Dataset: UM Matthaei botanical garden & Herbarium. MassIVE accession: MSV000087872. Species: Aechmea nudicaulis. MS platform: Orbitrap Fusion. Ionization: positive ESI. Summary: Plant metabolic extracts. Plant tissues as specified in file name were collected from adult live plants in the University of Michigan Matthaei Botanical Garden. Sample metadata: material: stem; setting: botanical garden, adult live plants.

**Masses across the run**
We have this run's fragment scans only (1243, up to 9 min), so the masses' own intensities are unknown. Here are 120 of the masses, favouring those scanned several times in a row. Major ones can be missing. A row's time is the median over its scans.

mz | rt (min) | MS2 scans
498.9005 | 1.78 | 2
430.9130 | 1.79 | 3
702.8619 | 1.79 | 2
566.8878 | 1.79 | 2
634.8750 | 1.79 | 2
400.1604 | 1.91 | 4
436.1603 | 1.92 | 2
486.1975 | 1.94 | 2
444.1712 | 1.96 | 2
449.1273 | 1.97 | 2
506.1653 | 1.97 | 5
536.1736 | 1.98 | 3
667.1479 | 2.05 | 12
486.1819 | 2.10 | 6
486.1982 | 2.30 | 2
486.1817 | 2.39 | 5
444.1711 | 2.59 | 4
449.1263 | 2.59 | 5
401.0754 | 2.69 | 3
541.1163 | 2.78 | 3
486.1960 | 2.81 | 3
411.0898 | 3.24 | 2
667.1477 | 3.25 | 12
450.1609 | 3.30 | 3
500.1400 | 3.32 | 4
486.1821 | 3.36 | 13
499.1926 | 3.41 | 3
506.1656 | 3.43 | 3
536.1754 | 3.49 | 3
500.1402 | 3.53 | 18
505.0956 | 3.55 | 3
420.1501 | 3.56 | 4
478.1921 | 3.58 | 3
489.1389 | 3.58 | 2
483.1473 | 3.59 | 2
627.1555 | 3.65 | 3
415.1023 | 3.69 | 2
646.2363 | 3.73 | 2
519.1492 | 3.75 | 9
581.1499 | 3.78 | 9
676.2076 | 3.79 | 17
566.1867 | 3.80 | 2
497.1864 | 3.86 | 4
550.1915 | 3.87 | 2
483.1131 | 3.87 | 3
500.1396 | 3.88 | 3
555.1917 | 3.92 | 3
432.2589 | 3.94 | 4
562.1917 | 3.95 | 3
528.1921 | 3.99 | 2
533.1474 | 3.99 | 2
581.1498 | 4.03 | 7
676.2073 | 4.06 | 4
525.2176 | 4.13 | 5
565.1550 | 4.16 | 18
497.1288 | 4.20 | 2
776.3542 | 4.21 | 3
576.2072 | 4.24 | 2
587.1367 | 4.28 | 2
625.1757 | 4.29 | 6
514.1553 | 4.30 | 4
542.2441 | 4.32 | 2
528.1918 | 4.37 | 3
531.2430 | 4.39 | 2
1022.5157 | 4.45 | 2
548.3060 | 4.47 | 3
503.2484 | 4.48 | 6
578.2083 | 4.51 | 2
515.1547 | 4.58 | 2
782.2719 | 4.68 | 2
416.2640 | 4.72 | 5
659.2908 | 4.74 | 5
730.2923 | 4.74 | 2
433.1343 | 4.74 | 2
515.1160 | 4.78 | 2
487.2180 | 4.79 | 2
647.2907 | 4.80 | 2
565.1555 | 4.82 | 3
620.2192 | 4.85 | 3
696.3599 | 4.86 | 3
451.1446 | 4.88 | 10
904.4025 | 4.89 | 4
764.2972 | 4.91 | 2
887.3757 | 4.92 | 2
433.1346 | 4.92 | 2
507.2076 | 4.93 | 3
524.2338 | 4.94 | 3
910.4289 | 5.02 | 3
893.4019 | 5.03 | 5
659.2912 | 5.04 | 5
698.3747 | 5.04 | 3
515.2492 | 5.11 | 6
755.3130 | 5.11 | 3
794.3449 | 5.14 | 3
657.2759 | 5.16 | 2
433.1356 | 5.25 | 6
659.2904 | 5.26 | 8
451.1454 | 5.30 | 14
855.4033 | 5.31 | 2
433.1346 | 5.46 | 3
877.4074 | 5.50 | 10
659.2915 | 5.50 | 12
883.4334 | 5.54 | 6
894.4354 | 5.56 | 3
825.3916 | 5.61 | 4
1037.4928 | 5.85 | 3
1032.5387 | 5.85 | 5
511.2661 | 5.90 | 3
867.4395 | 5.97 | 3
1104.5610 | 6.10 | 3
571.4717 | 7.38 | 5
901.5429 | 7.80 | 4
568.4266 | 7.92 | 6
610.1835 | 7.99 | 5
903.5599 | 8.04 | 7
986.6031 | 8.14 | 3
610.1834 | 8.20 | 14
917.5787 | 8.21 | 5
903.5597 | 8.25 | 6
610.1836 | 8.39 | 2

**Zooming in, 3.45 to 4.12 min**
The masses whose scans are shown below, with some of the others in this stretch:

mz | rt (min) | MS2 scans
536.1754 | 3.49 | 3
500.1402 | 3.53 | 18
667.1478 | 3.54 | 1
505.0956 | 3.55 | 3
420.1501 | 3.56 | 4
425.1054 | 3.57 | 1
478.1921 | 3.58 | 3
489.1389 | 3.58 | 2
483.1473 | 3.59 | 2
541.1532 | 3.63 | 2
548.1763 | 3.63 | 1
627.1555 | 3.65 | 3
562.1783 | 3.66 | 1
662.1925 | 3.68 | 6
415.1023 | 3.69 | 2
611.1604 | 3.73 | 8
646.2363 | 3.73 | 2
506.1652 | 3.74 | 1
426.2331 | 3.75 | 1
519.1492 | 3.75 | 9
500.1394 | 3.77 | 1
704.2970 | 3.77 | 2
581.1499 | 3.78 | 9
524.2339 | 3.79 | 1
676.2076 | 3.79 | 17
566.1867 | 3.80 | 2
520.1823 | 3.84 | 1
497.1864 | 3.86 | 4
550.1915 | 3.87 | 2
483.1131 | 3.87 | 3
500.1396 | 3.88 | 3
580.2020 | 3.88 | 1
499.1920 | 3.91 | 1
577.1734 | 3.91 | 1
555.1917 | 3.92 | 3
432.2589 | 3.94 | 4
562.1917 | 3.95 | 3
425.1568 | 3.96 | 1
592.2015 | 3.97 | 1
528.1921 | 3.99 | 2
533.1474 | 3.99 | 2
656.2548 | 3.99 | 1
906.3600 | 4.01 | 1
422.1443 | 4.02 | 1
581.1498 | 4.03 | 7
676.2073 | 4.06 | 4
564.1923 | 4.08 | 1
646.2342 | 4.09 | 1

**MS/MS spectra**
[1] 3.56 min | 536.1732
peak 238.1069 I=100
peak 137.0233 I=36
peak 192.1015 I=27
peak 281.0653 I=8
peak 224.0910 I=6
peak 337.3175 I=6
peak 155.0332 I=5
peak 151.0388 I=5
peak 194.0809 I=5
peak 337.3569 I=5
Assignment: Likely formula C25H29NO12 ([M+H]+, ion C25H30NO12+). A better scan would help confirm this.
Peak assignments:
- 281.0653 C13H13O7+
- 238.1069 C12H16NO4+
- 224.0910 C11H14NO4+
- 194.0809 C10H12NO3+
- 192.1015 C11H14NO2+
- 155.0332 C7H7O4+
- 151.0388 C8H7O3+
- 137.0233 C7H5O3+

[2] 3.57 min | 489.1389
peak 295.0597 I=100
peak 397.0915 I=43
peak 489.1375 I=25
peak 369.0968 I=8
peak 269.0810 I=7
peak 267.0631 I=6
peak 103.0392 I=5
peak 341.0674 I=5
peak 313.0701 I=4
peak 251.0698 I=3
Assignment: Likely formula C24H24O11 ([M+H]+, ion C24H25O11+).
Peak assignments:
- 489.1375 C24H25O11+ (precursor)
- 397.0915 C21H17O8+
- 369.0968 C20H17O7+
- 313.0701 C17H13O6+
- 295.0597 C17H11O5+
- 269.0810 C16H13O4+
- 103.0392 C4H7O3+

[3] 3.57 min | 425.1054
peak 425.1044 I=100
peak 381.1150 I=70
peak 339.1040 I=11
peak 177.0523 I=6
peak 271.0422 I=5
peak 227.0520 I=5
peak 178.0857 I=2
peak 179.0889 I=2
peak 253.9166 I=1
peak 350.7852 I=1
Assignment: Likely formula C17H22O11 ([M+Na]+, ion C17H22NaO11+).
Peak assignments:
- 425.1044 C17H22NaO11+ (precursor)
- 381.1150 C16H22NaO9+
- 339.1040 C14H20NaO8+
- 271.0422 C9H12NaO8+
- 227.0520 C8H12NaO6+
- 177.0523 C8H10NaO3+
Candidates for C17H22O11 [M+Na]+, with the chance of each:
- O=C(O)CC(=O)OCC1OC(Oc2ccc(CCO)cc2O)C(O)C(O)C1O (in silico): 0.11
- O=C(O)CC(=O)OCC1OC(Oc2cc(CCO)ccc2O)C(O)C(O)C1O (in silico): 0.03
- something else: 0.86

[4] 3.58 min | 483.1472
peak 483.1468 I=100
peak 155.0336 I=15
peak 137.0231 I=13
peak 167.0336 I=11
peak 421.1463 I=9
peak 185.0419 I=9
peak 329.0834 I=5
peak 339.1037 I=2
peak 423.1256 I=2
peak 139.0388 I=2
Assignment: Best ion formula, uncertain: C20H28NaO12+. A better scan would help confirm this.
Peak assignments:
- 483.1468 C20H28NaO12+ (precursor)
- 423.1256 C18H24NaO10+
- 421.1463 C19H26NaO9+
- 339.1037 C14H20NaO8+
- 329.0834 C12H18NaO9+
- 185.0419 C6H10NaO5+
- 167.0336 C8H7O4+
- 155.0336 C7H7O4+
- 139.0388 C7H7O3+
- 137.0231 C7H5O3+
Candidates for C20H28O12 [M+Na]+, with the chance of each:
- Methyl salicylate O-[rhamnosyl-(1->6)-glucoside], COC(=O)c1ccccc1OC1OC(COC2OC(C)C(O)C(O)C2O)C(O)C(O)C1O: 0.06
- COc1ccccc1C(=O)OC1OC(COC2OC(C)C(O)C(O)C2O)C(O)C(O)C1O: 0.04
- something else: 0.90

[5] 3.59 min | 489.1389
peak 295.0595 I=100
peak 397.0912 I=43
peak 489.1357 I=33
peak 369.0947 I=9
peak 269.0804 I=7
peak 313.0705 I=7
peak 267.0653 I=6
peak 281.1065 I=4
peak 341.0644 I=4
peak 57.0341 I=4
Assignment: Likely formula C24H24O11 ([M+H]+, ion C24H25O11+).
Peak assignments:
- 489.1357 C24H25O11+ (precursor)
- 397.0912 C21H17O8+
- 313.0705 C17H13O6+
- 295.0595 C17H11O5+
- 269.0804 C16H13O4+
- 267.0653 C16H11O4+

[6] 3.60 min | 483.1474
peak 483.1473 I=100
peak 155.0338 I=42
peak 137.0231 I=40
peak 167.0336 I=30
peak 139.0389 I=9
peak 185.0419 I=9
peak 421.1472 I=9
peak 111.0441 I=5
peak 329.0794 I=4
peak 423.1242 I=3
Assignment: Best ion formula, uncertain: C20H28NaO12+. A better scan would help confirm this.
Peak assignments:
- 483.1473 C20H28NaO12+ (precursor)
- 423.1242 C18H24NaO10+
- 421.1472 C19H26NaO9+
- 185.0419 C6H10NaO5+
- 167.0336 C8H7O4+
- 155.0338 C7H7O4+
- 139.0389 C7H7O3+
- 137.0231 C7H5O3+
- 111.0441 C6H7O2+

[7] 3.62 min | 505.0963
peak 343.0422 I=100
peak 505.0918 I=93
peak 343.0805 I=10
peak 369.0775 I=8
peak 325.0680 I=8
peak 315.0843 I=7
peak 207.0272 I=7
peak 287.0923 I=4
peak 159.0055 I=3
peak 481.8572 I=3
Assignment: Candidate ion formulas, none certain: C21H22NaO13+ 0.36. Losses from the precursor: C6H10O5 to 343.0422.

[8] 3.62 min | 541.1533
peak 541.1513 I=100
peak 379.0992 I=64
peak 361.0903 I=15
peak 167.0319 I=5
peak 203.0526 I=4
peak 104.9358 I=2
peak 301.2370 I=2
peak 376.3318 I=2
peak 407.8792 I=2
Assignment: Likely Sibiricose A5, COc1cc(C=CC(=O)OC2C(O)C(CO)OC2(CO)OC2OC(CO)C(O)C(O)C2O)ccc1O or a close isomer (C22H30O14, [M+Na]+). Class: Cinnamic acids and derivatives.
Peak assignments:
- 541.1513 C22H30NaO14+ (precursor)
- 379.0992 C16H20NaO9+
- 361.0903 C16H18NaO8+
- 203.0526 C6H12NaO6+
- 167.0319 C6H8NaO4+
Candidates for C22H30O14 [M+Na]+, with the chance of each:
- Sibiricose A5, COc1cc(C=CC(=O)OC2C(O)C(CO)OC2(CO)OC2OC(CO)C(O)C(O)C2O)ccc1O: 0.08
- COc1cc(C=CC(=O)OCC2OC(CO)(OC3OC(CO)C(O)C(O)C3O)C(O)C2O)ccc1O: 0.04
- something else: 0.88

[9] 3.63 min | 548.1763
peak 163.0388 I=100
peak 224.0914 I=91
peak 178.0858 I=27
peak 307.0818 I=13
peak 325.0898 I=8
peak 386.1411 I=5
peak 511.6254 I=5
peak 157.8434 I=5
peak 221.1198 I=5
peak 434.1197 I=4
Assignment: Best ion formula, uncertain: C26H30NO12+.
Peak assignments:
- 307.0818 C15H15O7+
- 224.0914 C11H14NO4+
- 178.0858 C10H12NO2+
- 163.0388 C9H7O3+

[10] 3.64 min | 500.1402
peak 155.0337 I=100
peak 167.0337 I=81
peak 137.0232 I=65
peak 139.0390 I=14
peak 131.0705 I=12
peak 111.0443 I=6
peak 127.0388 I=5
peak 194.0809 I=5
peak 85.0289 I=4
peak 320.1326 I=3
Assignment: Likely formula C21H22O13 ([M+NH4]+, ion C21H26NO13+).
Peak assignments:
- 194.0809 C10H12NO3+
- 167.0337 C8H7O4+
- 155.0337 C7H7O4+
- 139.0390 C7H7O3+
- 137.0232 C7H5O3+
- 131.0705 C6H11O3+
- 111.0443 C6H7O2+
- 85.0289 C4H5O2+
Candidates for C21H22O13 [M+NH4]+, with the chance of each:
- O=C(O)Cc1c(O)cc(OC2OC(CO)C(O)C(O)C2O)cc1OC(=O)c1ccc(O)c(O)c1: 0.15
- O=C(O)Cc1c(O)cc(O)cc1OC1OC(COC(=O)c2ccc(O)c(O)c2)C(O)C(O)C1O (in silico): 0.04
- something else: 0.81

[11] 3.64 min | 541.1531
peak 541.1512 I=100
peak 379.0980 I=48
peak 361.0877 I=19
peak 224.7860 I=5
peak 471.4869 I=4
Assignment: Best ion formula, uncertain: C22H30NaO14+.
Peak assignments:
- 541.1512 C22H30NaO14+ (precursor)
- 379.0980 C16H20NaO9+
- 361.0877 C16H18NaO8+
Candidates for C22H30O14 [M+Na]+, with the chance of each:
- Arillatose B, COc1cc(C=CC(=O)OCC2OC(OC3(CO)OC(CO)C(O)C3O)C(O)C(O)C2O)ccc1O: 0.12
- Sibiricose A5, COc1cc(C=CC(=O)OC2C(O)C(CO)OC2(CO)OC2OC(CO)C(O)C(O)C2O)ccc1O: 0.10
- COc1cc(C=CC(=O)OC2C(O)C(CO)OC(OC3(CO)OC(CO)C(O)C3O)C2O)ccc1O: 0.04
- COc1cc(C=CC(=O)OCC2OC(CO)(OC3OC(CO)C(O)C(O)C3O)C(O)C2O)ccc1O: 0.04
- something else: 0.70

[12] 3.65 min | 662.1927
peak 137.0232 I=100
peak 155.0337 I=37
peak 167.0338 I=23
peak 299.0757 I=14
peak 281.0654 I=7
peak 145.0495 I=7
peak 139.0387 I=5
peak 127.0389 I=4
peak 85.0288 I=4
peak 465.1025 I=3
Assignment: Likely formula C27H32O18 ([M+NH4]+, ion C27H36NO18+).
Peak assignments:
- 299.0757 C13H15O8+
- 281.0654 C13H13O7+
- 167.0338 C8H7O4+
- 155.0337 C7H7O4+
- 139.0387 C7H7O3+
- 137.0232 C7H5O3+

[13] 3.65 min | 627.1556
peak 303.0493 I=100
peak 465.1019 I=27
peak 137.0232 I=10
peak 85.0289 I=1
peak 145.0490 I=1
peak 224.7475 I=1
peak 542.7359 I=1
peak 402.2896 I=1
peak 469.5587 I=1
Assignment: Likely formula C27H30O17 ([M+H]+, ion C27H31O17+). Class: Flavonoids.
Peak assignments:
- 465.1019 C21H21O12+
- 303.0493 C15H11O7+
- 137.0232 C7H5O3+
Candidates for C27H30O17 [M+H]+, with the chance of each:
- q-Gal-glu, O=c1c(OC2OC(CO)C(O)C(O)C2O)c(-c2ccc(O)c(O)c2)oc2cc(OC3OC(CO)C(O)C(O)C3O)cc(O)c12: 0.24
- Quercetin 3-gentiobioside, O=c1c(OC2OC(COC3OC(CO)C(O)C(O)C3O)C(O)C(O)C2O)c(-c2ccc(O)c(O)c2)oc2cc(O)cc(O)c12: 0.07
- Quercetin 3-O-sophoroside, O=c1c(OC2OC(CO)C(O)C(O)C2OC2OC(CO)C(O)C(O)C2O)c(-c2ccc(O)c(O)c2)oc2cc(O)cc(O)c12: 0.07
- Quercetin-3,4'-O-di-beta-glucoside, O=c1c(OC2OC(CO)C(O)C(O)C2O)c(-c2ccc(OC3OC(CO)C(O)C(O)C3O)c(O)c2)oc2cc(O)cc(O)c12: 0.04
- Quercetin 3-beta-laminaribioside, O=c1c(OC2OC(CO)C(O)C(OC3OC(CO)C(O)C(O)C3O)C2O)c(-c2ccc(O)c(O)c2)oc2cc(O)cc(O)c12: 0.04
- something else: 0.54

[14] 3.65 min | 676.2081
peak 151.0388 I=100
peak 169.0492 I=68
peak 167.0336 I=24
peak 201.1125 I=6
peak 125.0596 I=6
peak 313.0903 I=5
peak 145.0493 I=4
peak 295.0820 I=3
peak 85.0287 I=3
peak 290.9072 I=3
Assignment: Likely formula C28H34O18 ([M+NH4]+, ion C28H38NO18+).
Peak assignments:
- 313.0903 C14H17O8+
- 201.1125 C10H17O4+
- 169.0492 C8H9O4+
- 167.0336 C8H7O4+
- 151.0388 C8H7O3+
- 125.0596 C7H9O2+

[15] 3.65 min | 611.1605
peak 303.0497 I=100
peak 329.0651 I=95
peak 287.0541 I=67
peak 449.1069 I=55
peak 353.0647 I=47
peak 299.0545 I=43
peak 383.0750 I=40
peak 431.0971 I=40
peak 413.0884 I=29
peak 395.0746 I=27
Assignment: Ion formula C27H31O16+; adduct and structure open. Class: Flavonoids.
Peak assignments:
- 449.1069 C21H21O11+
- 431.0971 C21H19O10+
- 413.0884 C21H17O9+
- 383.0750 C20H15O8+
- 353.0647 C19H13O7+
- 329.0651 C17H13O7+
- 303.0497 C15H11O7+
- 299.0545 C16H11O6+
- 287.0541 C15H11O6+

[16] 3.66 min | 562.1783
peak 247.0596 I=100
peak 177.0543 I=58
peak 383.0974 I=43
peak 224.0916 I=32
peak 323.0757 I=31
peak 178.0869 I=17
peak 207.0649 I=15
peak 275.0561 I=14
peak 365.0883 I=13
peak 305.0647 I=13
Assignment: Candidate ion formulas, none certain: C23H32NO15+ 0.40.

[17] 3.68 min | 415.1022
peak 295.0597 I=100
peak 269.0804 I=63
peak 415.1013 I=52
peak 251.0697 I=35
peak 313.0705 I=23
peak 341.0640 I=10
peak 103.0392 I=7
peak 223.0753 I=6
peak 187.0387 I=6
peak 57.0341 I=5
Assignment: Ion formula C21H19O9+; adduct and structure open.
Peak assignments:
- 415.1013 C21H19O9+ (precursor)
- 341.0640 C18H13O7+
- 313.0705 C17H13O6+
- 295.0597 C17H11O5+
- 269.0804 C16H13O4+
- 251.0697 C16H11O3+
- 223.0753 C15H11O2+
- 187.0387 C11H7O3+
- 103.0392 C4H7O3+
- 57.0341 C3H5O+

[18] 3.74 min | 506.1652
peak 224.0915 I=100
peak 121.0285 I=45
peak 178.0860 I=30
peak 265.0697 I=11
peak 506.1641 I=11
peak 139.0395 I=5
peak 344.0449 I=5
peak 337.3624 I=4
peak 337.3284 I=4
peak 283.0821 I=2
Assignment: Ion formula C24H28NO11+; adduct and structure open. A better scan would help confirm this.
Peak assignments:
- 506.1641 C24H28NO11+ (precursor)
- 265.0697 C13H13O6+
- 224.0915 C11H14NO4+
- 178.0860 C10H12NO2+
- 139.0395 C7H7O3+
- 121.0285 C7H5O2+

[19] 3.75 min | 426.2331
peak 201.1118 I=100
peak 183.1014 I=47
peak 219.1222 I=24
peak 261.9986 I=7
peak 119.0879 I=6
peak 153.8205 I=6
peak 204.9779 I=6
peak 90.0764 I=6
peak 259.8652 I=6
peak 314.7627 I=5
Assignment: Candidate ion formulas, none certain: C18H36NO10+ 0.60. Top candidate: [M+NH4]+ of C18H32O10. Under C18H36NO10+: peaks explained: 219.1222 C10H19O5+, 201.1118 C10H17O4+, 183.1014 C10H15O3+.

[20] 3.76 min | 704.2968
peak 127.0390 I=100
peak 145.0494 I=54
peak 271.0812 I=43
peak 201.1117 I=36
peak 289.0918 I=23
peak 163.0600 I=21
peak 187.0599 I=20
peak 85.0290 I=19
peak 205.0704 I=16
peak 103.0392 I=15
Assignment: By mass alone: 103.0392 C4H7O3+, 85.0290 C4H5O2+.

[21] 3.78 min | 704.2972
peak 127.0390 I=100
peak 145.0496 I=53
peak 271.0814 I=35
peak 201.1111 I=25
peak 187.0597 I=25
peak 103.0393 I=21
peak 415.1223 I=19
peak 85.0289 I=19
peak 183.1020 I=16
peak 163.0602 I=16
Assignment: By mass alone: 103.0393 C4H7O3+, 85.0289 C4H5O2+.

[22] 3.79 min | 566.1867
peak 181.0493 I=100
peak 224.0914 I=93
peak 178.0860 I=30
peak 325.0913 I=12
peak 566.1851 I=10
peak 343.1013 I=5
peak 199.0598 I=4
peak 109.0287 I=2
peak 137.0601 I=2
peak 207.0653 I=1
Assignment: Ion formula C26H32NO13+; adduct and structure open.
Peak assignments:
- 566.1851 C26H32NO13+ (precursor)
- 343.1013 C15H19O9+
- 325.0913 C15H17O8+
- 224.0914 C11H14NO4+
- 199.0598 C9H11O5+
- 181.0493 C9H9O4+
- 178.0860 C10H12NO2+

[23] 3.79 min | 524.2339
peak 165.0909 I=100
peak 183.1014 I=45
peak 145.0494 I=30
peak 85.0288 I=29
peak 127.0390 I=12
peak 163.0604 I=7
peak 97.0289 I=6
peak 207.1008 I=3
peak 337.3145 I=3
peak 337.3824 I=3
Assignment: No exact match. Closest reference: jasminoside R, CC1=C(C(=O)OC2OC(COC3OC(CO)C(O)C(O)C3O)C(O)C(O)C2O)C(C)(C)CC=C1 ([M+NH4]+ 508.2389), shifted by +15.9949 (+O). So [M+NH4]+ of C22H34O13. The link is tentative.
Peak assignments:
- 183.1014 C10H15O3+
- 165.0909 C10H13O2+
- 163.0604 C6H11O5+
- 97.0289 C5H5O2+
- 85.0288 C4H5O2+

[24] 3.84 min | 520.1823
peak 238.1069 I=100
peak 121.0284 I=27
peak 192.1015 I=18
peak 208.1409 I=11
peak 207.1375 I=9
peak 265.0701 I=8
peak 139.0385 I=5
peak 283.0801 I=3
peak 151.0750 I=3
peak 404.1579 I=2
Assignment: Best ion formula, uncertain: C25H30NO11+. A better scan would help confirm this.
Peak assignments:
- 265.0701 C13H13O6+
- 238.1069 C12H16NO4+
- 207.1375 C13H19O2+
- 192.1015 C11H14NO2+
- 139.0385 C7H7O3+
- 121.0284 C7H5O2+

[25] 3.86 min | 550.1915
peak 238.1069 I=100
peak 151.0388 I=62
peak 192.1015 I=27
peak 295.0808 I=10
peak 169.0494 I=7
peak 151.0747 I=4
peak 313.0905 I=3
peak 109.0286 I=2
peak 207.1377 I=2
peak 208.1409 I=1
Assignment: Ion formula C26H32NO12+; adduct and structure open.
Peak assignments:
- 295.0808 C14H15O7+
- 238.1069 C12H16NO4+
- 192.1015 C11H14NO2+
- 169.0494 C8H9O4+
- 151.0747 C9H11O2+
- 151.0388 C8H7O3+

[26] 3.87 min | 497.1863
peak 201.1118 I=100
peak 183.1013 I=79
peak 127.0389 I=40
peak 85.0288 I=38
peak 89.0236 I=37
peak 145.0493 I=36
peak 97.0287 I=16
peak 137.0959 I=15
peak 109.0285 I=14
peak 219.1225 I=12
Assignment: Ion formula C20H33O14+; adduct and structure open.
Peak assignments:
- 219.1225 C10H19O5+
- 201.1118 C10H17O4+
- 183.1013 C10H15O3+
- 137.0959 C9H13O+
- 109.0285 C6H5O2+
- 97.0287 C5H5O2+
- 89.0236 C3H5O3+
- 85.0288 C4H5O2+

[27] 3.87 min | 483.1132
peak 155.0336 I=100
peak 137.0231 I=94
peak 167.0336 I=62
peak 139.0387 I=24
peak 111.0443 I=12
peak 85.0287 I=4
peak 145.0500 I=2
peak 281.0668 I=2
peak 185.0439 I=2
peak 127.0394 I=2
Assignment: Ion formula C21H23O13+; adduct and structure open.
Peak assignments:
- 167.0336 C8H7O4+
- 155.0336 C7H7O4+
- 139.0387 C7H7O3+
- 137.0231 C7H5O3+
- 111.0443 C6H7O2+
- 85.0287 C4H5O2+

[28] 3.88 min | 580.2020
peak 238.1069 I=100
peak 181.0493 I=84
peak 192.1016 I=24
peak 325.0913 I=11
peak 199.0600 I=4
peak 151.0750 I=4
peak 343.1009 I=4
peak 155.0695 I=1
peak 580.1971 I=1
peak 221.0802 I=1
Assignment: Best ion formula, uncertain: C27H34NO13+.
Peak assignments:
- 580.1971 C27H34NO13+ (precursor)
- 325.0913 C15H17O8+
- 238.1069 C12H16NO4+
- 192.1016 C11H14NO2+
- 181.0493 C9H9O4+

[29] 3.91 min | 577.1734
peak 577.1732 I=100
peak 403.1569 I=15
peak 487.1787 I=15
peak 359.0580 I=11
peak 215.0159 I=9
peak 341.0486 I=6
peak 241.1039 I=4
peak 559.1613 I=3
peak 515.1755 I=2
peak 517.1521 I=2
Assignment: Ion formula C22H34NaO16+; adduct and structure open. Another ion of the same compound would help confirm this.
Peak assignments:
- 577.1732 C22H34NaO16+ (precursor)
- 559.1613 C22H32NaO15+
- 517.1521 C20H30NaO14+
- 515.1755 C21H32NaO13+
- 403.1569 C16H28NaO10+
- 359.0580 C12H16NaO11+
- 341.0486 C12H14NaO10+
- 241.1039 C10H18NaO5+
- 215.0159 C6H8NaO7+

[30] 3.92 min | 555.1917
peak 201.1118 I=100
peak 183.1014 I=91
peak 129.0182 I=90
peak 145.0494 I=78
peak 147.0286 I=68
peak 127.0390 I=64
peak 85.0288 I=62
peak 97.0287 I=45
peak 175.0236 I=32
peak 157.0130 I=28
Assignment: Ion formula C22H35O16+; adduct and structure open.
Peak assignments:
- 201.1118 C10H17O4+
- 183.1014 C10H15O3+
- 175.0236 C6H7O6+
- 157.0130 C6H5O5+
- 147.0286 C5H7O5+
- 129.0182 C5H5O4+
- 97.0287 C5H5O2+
- 85.0288 C4H5O2+

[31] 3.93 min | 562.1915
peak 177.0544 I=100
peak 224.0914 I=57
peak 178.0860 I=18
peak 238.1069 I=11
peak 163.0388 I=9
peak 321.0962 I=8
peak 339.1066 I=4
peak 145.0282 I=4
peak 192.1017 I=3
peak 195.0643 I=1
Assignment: Likely formula C27H31NO12 ([M+H]+, ion C27H32NO12+).
Peak assignments:
- 339.1066 C16H19O8+
- 321.0962 C16H17O7+
- 238.1069 C12H16NO4+
- 224.0914 C11H14NO4+
- 178.0860 C10H12NO2+
- 177.0544 C10H9O3+
- 163.0388 C9H7O3+
- 145.0282 C9H5O2+

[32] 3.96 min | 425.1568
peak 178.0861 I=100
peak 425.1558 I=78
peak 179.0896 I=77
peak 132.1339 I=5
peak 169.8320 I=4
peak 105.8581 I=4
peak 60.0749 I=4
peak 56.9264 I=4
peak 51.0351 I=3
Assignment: Best ion formula, uncertain: C22H26NaO7+. Another ion of the same compound would help confirm this. Much of the strong signal is not assigned to this ion.

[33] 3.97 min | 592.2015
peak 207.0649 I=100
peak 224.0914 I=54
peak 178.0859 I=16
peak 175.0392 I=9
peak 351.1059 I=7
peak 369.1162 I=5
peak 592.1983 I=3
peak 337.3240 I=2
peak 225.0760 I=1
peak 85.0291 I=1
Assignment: Likely formula C28H33NO13 ([M+H]+, ion C28H34NO13+). Class: Organooxygen compounds.
Peak assignments:
- 592.1983 C28H34NO13+ (precursor)
- 369.1162 C17H21O9+
- 351.1059 C17H19O8+
- 224.0914 C11H14NO4+
- 207.0649 C11H11O4+
- 178.0859 C10H12NO2+
- 175.0392 C10H7O3+

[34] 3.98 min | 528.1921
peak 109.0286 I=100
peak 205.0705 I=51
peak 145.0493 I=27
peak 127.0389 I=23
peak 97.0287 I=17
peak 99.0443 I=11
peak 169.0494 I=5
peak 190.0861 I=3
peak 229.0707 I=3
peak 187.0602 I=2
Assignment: Tentatively CC(=O)OCC1OC(OC2(COC(C)=O)OC(CO)C(O)C2O)C(OC(C)=O)C(OC(C)=O)C1O or a related isomer (C20H30O15, [M+NH4]+). Class: Carboxylic acids and derivatives.
Peak assignments:
- 205.0705 C8H13O6+
- 169.0494 C8H9O4+
- 109.0286 C6H5O2+
- 99.0443 C5H7O2+
- 97.0287 C5H5O2+
Candidates for C20H30O15 [M+NH4]+, with the chance of each:
- CC(=O)OCC1OC(OC2(COC(C)=O)OC(CO)C(O)C2O)C(OC(C)=O)C(OC(C)=O)C1O: 0.22
- CC(=O)OC1C(OC2(CO)OC(CO)C(OC(C)=O)C2OC(C)=O)OC(CO)C(O)C1OC(C)=O: 0.05
- CC(=O)OCC1OC(OC2OC(COC(C)=O)C(OC(C)=O)C(OC(C)=O)C2O)C(O)C(O)C1O: 0.04
- something else: 0.69

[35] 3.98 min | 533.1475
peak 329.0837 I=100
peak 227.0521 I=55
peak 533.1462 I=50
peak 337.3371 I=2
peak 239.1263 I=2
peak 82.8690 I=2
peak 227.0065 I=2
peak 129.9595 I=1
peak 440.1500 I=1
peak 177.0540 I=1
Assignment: Elutes with scan 34, and the two masses fit one molecule, C20H30O15, as [M+NH4]+ there and [M+Na]+ here. That would make the ion C20H30NaO15+.
Peak assignments:
- 533.1462 C20H30NaO15+ (precursor)
- 329.0837 C12H18NaO9+
- 227.0521 C8H12NaO6+
Candidates for C20H30O15 [M+Na]+, with the chance of each:
- CC(=O)OCC1OC(OC2(COC(C)=O)OC(CO)C(O)C2O)C(OC(C)=O)C(O)C1OC(C)=O: 0.06
- CC(=O)OCC1OC(OC2(COC(C)=O)OC(CO)C(O)C2O)C(OC(C)=O)C(OC(C)=O)C1O: 0.05
- something else: 0.89

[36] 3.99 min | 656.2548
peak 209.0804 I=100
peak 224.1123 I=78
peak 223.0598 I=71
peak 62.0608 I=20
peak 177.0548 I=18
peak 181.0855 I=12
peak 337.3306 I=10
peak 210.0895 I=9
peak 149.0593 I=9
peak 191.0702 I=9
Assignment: Best ion formula, uncertain: C30H42NO15+.
Peak assignments:
- 224.1123 C8H18NO6+
- 223.0598 C11H11O5+
- 209.0804 C11H13O4+
- 191.0702 C11H11O3+
- 181.0855 C10H13O3+
- 177.0548 C10H9O3+
- 149.0593 C9H9O2+

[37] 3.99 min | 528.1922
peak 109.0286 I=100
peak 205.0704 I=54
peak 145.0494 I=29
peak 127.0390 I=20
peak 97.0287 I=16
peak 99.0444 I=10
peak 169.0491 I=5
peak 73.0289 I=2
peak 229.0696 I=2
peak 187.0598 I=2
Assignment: Tentatively CC(=O)OCC1OC(OC2(COC(C)=O)OC(CO)C(O)C2O)C(OC(C)=O)C(OC(C)=O)C1O or a related isomer (C20H30O15, [M+NH4]+). Class: Carboxylic acids and derivatives.
Peak assignments:
- 205.0704 C8H13O6+
- 169.0491 C8H9O4+
- 109.0286 C6H5O2+
- 99.0444 C5H7O2+
- 97.0287 C5H5O2+
Candidates for C20H30O15 [M+NH4]+, with the chance of each:
- CC(=O)OCC1OC(OC2(COC(C)=O)OC(CO)C(O)C2O)C(OC(C)=O)C(OC(C)=O)C1O: 0.22
- CC(=O)OC1C(OC2(CO)OC(CO)C(OC(C)=O)C2OC(C)=O)OC(CO)C(O)C1OC(C)=O: 0.05
- CC(=O)OCC1OC(OC2OC(COC(C)=O)C(OC(C)=O)C(OC(C)=O)C2O)C(O)C(O)C1O: 0.04
- something else: 0.69

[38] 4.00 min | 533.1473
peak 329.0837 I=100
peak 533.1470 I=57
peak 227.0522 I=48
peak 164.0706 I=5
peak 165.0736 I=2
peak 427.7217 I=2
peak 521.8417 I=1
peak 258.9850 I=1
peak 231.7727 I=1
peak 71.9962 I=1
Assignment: Comes out with scan 34, and the two masses fit one molecule, C20H30O15, as [M+NH4]+ there and [M+Na]+ here. So this ion is probably C20H30NaO15+.
Peak assignments:
- 533.1470 C20H30NaO15+ (precursor)
- 329.0837 C12H18NaO9+
- 227.0522 C8H12NaO6+
Candidates for C20H30O15 [M+Na]+, with the chance of each:
- CC(=O)OCC1OC(OC2(COC(C)=O)OC(CO)C(O)C2O)C(OC(C)=O)C(O)C1OC(C)=O: 0.07
- CC(=O)OCC1OC(OC2(COC(C)=O)OC(CO)C(O)C2O)C(OC(C)=O)C(OC(C)=O)C1O: 0.04
- something else: 0.89

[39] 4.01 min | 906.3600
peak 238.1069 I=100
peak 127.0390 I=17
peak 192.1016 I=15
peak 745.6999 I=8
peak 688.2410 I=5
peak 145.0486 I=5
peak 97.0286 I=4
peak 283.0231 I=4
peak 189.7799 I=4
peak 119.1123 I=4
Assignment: Likely formula C20H28O11 ([2M+NH4]+, ion C40H60NO22+). Another ion of the same compound would help confirm this.
Peak assignments:
- 238.1069 C12H16NO4+
- 192.1016 C11H14NO2+
- 97.0286 C5H5O2+

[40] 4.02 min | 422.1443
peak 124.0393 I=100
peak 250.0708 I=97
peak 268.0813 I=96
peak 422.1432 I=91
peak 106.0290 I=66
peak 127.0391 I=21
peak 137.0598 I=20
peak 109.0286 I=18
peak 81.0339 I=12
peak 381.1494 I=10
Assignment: Ion formula C20H24NO9+; adduct and structure open. Class: Organooxygen compounds.
Peak assignments:
- 422.1432 C20H24NO9+ (precursor)
- 268.0813 C12H14NO6+
- 250.0708 C12H12NO5+
- 137.0598 C8H9O2+
- 124.0393 C6H6NO2+
- 109.0286 C6H5O2+
- 106.0290 C6H4NO+
- 81.0339 C5H5O+

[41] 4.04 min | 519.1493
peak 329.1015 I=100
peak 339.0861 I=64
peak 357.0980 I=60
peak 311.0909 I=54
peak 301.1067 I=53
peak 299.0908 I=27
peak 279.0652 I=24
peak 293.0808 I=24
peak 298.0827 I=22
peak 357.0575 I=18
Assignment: Ion formula C25H27O12+; adduct and structure open.
Peak assignments:
- 357.0980 C19H17O7+
- 339.0861 C19H15O6+
- 329.1015 C18H17O6+
- 311.0909 C18H15O5+
- 301.1067 C17H17O5+
- 299.0908 C17H15O5+
- 298.0827 C17H14O5+•
- 293.0808 C18H13O4+
- 279.0652 C17H11O4+

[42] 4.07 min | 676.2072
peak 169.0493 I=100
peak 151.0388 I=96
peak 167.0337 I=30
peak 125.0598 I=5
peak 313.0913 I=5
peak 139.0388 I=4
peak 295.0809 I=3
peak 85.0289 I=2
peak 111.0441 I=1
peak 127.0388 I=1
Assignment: Likely formula C28H34O18 ([M+NH4]+, ion C28H38NO18+).
Peak assignments:
- 313.0913 C14H17O8+
- 169.0493 C8H9O4+
- 167.0337 C8H7O4+
- 151.0388 C8H7O3+
- 139.0388 C7H7O3+
- 125.0598 C7H9O2+

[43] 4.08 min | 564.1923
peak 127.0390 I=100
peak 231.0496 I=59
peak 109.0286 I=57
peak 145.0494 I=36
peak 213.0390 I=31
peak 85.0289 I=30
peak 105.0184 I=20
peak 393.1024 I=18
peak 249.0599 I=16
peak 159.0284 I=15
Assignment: Likely formula C23H30O15 ([M+NH4]+, ion C23H34NO15+).
Peak assignments:
- 393.1024 C15H21O12+
- 249.0599 C9H13O8+
- 231.0496 C9H11O7+
- 213.0390 C9H9O6+
- 159.0284 C6H7O5+
- 109.0286 C6H5O2+
- 105.0184 C3H5O4+
- 85.0289 C4H5O2+

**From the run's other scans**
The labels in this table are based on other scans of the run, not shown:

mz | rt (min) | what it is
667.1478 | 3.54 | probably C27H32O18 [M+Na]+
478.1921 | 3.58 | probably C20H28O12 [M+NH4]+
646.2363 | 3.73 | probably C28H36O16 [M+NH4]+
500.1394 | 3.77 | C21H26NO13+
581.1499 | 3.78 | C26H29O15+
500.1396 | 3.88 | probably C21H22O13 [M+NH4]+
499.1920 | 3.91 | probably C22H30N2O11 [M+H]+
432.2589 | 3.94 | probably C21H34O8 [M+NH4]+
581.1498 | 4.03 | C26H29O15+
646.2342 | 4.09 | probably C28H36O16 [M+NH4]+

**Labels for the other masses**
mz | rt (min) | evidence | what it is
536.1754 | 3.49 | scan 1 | probably C25H29NO12 [M+H]+
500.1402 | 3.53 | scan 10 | probably C21H22O13 [M+NH4]+
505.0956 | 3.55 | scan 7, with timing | probably [M+Na]+ of the molecule that gives 500.1402 (C21H22O13)
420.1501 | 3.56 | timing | probably [M+NH4]+ of the molecule that gives 425.1054 (C17H22O11)
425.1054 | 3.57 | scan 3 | probably C17H22O11 [M+Na]+
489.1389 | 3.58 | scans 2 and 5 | probably C24H24O11 [M+H]+
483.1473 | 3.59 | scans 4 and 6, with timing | probably [M+Na]+ of the molecule that gives 478.1921 (C20H28O12)
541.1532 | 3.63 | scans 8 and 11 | likely Sibiricose A5 or an isomer, C22H30O14 [M+Na]+
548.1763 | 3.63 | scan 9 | tentatively C26H30NO12+
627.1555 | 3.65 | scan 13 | probably C27H30O17 [M+H]+
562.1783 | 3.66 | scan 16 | no label
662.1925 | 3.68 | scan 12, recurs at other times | probably C27H32O18 [M+NH4]+ (perhaps background, or a peak's tail)
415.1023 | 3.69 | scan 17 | C21H19O9+
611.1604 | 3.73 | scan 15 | C27H31O16+
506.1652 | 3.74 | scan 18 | probably C24H28NO11+
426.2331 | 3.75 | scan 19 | no label
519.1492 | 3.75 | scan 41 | C25H27O12+
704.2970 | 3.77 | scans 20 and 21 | no label
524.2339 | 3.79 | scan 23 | probably C22H34O13 [M+NH4]+
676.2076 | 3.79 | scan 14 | probably C28H34O18 [M+NH4]+
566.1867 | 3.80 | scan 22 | C26H32NO13+
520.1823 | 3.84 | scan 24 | tentatively C25H30NO11+
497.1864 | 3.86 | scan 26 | C20H33O14+
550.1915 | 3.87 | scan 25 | C26H32NO12+
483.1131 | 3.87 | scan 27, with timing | probably [M+H]+ of the molecule that gives 500.1396 (C21H22O13)
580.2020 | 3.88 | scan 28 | tentatively C27H34NO13+
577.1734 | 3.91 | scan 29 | probably C22H34NaO16+
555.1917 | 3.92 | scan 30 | C22H35O16+
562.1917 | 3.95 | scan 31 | probably C27H31NO12 [M+H]+
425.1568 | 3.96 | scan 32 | tentatively C22H26NaO7+ (the spectrum may be mixed)
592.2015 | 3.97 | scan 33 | probably C28H33NO13 [M+H]+
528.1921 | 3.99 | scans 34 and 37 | tentatively CC(=O)OCC1OC(OC2(COC(C)=O)OC(CO)C(O)C2O)C(OC(C)=O)C(OC(C)=O)C1O or an isomer, C20H30O15 [M+NH4]+
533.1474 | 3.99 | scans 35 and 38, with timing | probably [M+Na]+ of the molecule that gives 528.1921 (C20H30O15)
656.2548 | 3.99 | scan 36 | tentatively C30H42NO15+
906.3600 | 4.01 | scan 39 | probably C20H28O11 [2M+NH4]+
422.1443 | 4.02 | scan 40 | C20H24NO9+
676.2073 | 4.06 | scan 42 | probably C28H34O18 [M+NH4]+
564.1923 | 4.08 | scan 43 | probably C23H30O15 [M+NH4]+

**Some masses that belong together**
- At 3.53 min, 2 masses probably come from one molecule, C21H22O13: 500.1402 [M+NH4]+ and 505.0956 [M+Na]+.
- At 3.57 min, 2 masses probably come from one molecule, C17H22O11: 425.1054 [M+Na]+ and 420.1501 [M+NH4]+.
- At 3.58 min, 2 masses probably come from one molecule, C20H28O12: 478.1921 [M+NH4]+ and 483.1473 [M+Na]+.
- At 3.88 min, 2 masses probably come from one molecule, C21H22O13: 500.1396 [M+NH4]+ and 483.1131 [M+H]+.
- At 3.99 min, 2 masses probably come from one molecule, tentatively CC(=O)OCC1OC(OC2(COC(C)=O)OC(CO)C(O)C2O)C(OC(C)=O)C(OC(C)=O)C1O or an isomer (C20H30O15): 528.1921 [M+NH4]+ and 533.1474 [M+Na]+.